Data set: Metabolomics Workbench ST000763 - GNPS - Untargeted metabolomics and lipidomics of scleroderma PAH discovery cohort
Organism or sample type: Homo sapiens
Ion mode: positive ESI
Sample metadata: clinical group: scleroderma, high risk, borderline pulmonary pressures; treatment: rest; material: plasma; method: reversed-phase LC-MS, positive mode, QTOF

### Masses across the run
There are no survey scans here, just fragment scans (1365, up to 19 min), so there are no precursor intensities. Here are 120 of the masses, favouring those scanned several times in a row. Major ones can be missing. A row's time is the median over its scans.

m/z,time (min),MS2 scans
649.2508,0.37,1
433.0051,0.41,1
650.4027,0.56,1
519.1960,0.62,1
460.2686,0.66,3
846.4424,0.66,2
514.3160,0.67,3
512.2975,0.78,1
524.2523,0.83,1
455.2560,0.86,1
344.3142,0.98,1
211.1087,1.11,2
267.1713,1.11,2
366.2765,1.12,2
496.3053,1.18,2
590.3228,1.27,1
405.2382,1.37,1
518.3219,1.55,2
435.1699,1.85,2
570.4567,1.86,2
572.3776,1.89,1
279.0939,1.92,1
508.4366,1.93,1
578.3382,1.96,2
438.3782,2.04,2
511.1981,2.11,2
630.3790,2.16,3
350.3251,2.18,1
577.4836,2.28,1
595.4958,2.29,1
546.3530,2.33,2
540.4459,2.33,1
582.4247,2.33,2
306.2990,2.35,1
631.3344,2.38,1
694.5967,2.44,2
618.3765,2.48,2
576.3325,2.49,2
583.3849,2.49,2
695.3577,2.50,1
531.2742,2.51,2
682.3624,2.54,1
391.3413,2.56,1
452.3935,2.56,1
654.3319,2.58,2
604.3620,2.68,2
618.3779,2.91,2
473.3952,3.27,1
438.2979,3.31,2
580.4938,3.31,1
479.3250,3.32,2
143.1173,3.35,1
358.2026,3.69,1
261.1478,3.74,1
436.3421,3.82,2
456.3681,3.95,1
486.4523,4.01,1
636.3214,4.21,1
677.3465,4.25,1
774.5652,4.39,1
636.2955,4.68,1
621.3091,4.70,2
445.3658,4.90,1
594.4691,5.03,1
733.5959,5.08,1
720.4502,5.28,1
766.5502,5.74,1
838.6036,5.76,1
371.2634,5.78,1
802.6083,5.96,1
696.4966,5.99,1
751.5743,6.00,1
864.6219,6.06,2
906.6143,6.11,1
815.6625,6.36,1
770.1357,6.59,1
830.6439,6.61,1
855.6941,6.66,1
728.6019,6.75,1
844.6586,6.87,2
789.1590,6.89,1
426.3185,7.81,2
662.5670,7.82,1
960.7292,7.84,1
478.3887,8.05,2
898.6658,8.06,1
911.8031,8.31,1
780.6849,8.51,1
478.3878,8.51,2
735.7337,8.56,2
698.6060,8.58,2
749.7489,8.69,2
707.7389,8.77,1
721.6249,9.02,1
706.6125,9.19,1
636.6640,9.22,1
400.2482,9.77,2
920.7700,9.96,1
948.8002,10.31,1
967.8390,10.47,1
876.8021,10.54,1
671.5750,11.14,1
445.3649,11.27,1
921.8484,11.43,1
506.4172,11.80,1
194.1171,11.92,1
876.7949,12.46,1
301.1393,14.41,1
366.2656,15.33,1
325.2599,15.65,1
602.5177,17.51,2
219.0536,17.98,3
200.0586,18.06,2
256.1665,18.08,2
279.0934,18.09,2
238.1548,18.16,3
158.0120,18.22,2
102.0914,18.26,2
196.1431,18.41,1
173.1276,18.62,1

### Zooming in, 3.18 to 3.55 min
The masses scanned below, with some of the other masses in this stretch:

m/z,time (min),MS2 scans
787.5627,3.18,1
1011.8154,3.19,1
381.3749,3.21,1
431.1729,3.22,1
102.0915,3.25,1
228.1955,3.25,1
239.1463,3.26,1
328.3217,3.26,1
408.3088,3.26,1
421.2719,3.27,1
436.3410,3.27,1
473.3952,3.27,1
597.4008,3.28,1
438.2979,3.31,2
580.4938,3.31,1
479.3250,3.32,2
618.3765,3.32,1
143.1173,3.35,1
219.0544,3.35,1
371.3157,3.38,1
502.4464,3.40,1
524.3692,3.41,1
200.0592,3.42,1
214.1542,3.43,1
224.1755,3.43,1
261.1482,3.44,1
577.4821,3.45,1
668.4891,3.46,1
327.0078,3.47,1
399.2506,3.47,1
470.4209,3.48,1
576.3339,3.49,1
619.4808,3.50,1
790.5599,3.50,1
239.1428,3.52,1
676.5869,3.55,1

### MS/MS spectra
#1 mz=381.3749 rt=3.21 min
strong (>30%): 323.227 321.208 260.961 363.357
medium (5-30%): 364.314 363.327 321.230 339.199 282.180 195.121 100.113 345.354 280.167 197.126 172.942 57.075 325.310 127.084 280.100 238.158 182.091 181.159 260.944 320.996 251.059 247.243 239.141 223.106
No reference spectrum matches. No formula scored well. Losses from the precursor: 2 H2O to 345.354.

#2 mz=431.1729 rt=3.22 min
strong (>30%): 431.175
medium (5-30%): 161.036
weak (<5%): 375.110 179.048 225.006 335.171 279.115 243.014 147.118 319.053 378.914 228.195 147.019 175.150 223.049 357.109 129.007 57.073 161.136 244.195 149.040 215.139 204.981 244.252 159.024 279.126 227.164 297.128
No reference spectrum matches. No formula scored well. Losses from the precursor: C4H8 to 375.110. By mass alone: 147.118 C11H15+.

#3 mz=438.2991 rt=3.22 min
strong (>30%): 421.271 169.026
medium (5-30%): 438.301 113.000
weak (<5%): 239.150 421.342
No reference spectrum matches. Tentative formulas, best first: C21H45NO6P+ 0.57. Assuming C21H45NO6P+: fragment formulas: 421.271 C21H42O6P+, 169.026 C4H10O5P+, 113.000 CH6O4P+. Losses from the precursor: NH3 to 421.271.

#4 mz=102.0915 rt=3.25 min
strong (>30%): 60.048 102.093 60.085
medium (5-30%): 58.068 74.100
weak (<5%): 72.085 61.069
Ion formula probably C5H12NO+.

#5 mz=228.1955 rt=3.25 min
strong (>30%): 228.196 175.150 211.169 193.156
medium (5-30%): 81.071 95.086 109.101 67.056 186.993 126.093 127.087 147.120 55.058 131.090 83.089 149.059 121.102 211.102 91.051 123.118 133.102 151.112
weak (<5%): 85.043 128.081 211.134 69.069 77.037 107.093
Ion formula C13H26NO2+; adduct and structure open. A better scan would help confirm this.

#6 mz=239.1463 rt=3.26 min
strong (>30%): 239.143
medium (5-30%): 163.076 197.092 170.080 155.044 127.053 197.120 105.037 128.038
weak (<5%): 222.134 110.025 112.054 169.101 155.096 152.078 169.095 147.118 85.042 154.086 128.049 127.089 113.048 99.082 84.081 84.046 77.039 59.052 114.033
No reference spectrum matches. No formula scored well. By mass alone: 147.118 C11H15+, 77.039 C6H5+.

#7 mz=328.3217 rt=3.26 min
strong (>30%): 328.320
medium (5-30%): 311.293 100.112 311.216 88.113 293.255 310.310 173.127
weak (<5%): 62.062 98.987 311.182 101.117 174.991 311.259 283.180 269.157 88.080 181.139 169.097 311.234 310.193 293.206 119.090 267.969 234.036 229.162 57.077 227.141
Ion formula C20H42NO2+; adduct and structure open.

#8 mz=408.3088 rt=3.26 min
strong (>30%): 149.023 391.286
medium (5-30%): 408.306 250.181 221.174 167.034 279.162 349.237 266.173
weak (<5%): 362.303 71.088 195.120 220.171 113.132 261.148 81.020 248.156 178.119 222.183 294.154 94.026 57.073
Likely formula C24H38O4 ([M+NH4]+, ion C24H42NO4+). Confidence 0.87.
Peak assignments: 149.023 = C8H5O3+; 167.034 = C8H7O4+; 221.174 = C11H25O4+ loss of C13H17N; 250.181 = C15H24NO2+ loss of C9H18O2; 266.173 = C15H24NO3+ loss of C9H18O; 349.237 = C21H33O4+ loss of C3H9N; 362.303 = C23H40NO2+ loss of CH2O2; 391.286 = C24H39O4+ loss of NH3; 408.306 = precursor

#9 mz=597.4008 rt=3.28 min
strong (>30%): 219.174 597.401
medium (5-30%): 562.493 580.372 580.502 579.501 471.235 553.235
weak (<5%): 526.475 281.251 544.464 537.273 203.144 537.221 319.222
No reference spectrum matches. Tentative formulas, best first: C34H53N4O5+ 0.20. Losses from the precursor: NH3 to 580.372.

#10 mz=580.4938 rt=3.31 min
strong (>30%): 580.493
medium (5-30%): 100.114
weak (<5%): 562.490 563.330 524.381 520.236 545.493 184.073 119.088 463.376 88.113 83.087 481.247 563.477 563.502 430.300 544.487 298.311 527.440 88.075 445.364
Ion formula probably C35H66NO5+. A better scan would help confirm this.

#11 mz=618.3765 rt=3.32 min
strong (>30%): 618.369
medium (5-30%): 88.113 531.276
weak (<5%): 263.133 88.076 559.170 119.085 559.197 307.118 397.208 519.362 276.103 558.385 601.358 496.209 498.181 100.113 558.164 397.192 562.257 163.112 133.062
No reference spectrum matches. No formula scored well. By mass alone: 163.112 C11H15O+, 119.085 C9H11+, 88.076 C4H10NO+.

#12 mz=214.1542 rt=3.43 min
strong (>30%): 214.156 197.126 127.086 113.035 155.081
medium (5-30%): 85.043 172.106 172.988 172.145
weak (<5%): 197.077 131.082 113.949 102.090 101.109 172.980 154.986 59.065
Likely formula C10H19N3O2 ([M+H]+, ion C10H20N3O2+). A better scan would help confirm this. Confidence 0.73.
Peak assignments: 113.035 = C4H5N2O2+ loss of C6H15N; 127.086 = C6H11N2O+ loss of C4H9NO; 131.082 = C5H11N2O2+ loss of C5H9N; 155.081 = C7H11N2O2+ loss of C3H9N; 172.145 = C8H18N3O+ loss of C2H2O; 214.156 = precursor

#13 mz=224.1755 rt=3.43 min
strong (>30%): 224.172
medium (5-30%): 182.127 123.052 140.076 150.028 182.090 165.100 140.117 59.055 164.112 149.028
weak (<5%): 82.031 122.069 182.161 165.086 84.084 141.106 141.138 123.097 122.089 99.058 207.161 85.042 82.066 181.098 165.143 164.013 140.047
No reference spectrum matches. No formula scored well. By mass alone: 141.138 C8H17N2+, 82.066 C5H8N+.

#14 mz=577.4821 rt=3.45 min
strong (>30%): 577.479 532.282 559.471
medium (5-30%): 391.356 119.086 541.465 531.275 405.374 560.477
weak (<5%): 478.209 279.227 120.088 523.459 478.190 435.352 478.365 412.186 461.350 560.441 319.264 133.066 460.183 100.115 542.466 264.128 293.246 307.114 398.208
Ion formula probably C36H65O5+. A better scan would help confirm this. Confidence 0.78.
Peak assignments: 119.086 = C9H11+; 319.264 = C21H35O2+; 391.356 = C26H47O2+ loss of C10H18O3; 405.374 = C27H49O2+ loss of C9H16O3; 559.471 = C36H63O4+ loss of H2O; 560.477 = C36H64O4+•; 577.479 = precursor

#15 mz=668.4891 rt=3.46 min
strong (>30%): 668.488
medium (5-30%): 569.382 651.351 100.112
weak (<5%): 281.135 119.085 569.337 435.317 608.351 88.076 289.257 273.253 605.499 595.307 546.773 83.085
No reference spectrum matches. No formula scored well. By mass alone: 119.085 C9H11+, 100.112 C6H14N+, 88.076 C4H10NO+.

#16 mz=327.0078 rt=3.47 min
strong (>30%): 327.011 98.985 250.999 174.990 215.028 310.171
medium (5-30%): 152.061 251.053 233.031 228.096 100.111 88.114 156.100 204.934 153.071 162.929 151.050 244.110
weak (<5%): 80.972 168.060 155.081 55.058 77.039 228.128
Ion formula probably C9H19Cl3O4P+. A better scan would help confirm this.

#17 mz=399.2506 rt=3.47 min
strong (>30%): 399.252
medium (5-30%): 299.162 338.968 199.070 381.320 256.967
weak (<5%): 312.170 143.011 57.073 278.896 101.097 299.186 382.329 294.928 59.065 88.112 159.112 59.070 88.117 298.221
Likely Tri(butoxyethyl)phosphate, CCCCOCCOP(=O)(OCCOCCCC)OCCOCCCC (C18H39O7P, [M+H]+).

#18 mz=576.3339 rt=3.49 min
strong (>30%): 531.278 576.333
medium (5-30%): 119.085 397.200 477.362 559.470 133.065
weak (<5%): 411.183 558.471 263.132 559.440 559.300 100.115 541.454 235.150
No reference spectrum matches. Tentative formulas, best first: C32H50NO6S+ 0.19. Losses from the precursor: C2H7N to 531.278.

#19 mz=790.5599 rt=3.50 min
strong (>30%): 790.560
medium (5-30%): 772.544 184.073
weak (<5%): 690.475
Ion formula probably C42H81NO10P+. Confidence 0.90. Likely class: Glycerophospholipids.
Peak assignments: 184.073 = C5H15NO4P+; 772.544 = C42H79NO9P+ loss of H2O; 790.560 = precursor

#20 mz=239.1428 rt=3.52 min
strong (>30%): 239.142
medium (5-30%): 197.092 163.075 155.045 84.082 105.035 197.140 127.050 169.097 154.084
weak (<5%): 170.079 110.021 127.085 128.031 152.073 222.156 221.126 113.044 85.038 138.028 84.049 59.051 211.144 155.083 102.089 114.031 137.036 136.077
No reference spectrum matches. No formula scored well.

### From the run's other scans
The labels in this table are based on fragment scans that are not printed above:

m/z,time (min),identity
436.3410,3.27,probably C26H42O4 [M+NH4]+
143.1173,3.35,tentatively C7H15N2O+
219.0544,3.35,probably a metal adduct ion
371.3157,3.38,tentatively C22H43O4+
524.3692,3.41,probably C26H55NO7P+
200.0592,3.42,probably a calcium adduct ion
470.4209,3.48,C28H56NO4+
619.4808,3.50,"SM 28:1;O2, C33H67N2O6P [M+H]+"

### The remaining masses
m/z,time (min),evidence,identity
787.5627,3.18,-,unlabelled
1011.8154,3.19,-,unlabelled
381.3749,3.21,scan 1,unlabelled
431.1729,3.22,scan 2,unlabelled
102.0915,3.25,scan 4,tentatively C5H12NO+
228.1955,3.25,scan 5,probably C13H26NO2+
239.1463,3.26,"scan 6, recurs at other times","unlabelled (perhaps background, or a peak's tail)"
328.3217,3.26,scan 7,probably C20H42NO2+
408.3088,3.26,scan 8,probably C24H38O4 [M+NH4]+
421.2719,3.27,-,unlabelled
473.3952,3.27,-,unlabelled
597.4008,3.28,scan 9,unlabelled
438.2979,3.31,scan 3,unlabelled
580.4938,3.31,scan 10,tentatively C35H66NO5+
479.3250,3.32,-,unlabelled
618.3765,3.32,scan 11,unlabelled
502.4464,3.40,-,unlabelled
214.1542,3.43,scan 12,probably C10H19N3O2 [M+H]+
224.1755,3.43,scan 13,unlabelled
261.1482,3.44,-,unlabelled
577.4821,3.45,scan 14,tentatively C36H65O5+
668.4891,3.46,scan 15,unlabelled
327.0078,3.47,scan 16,tentatively C9H19Cl3O4P+
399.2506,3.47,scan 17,"likely Tri(butoxyethyl)phosphate, C18H39O7P [M+H]+, usually a lab contaminant"
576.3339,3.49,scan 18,unlabelled
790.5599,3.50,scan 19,tentatively C42H81NO10P+
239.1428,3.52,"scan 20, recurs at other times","unlabelled (perhaps background, or a peak's tail)"
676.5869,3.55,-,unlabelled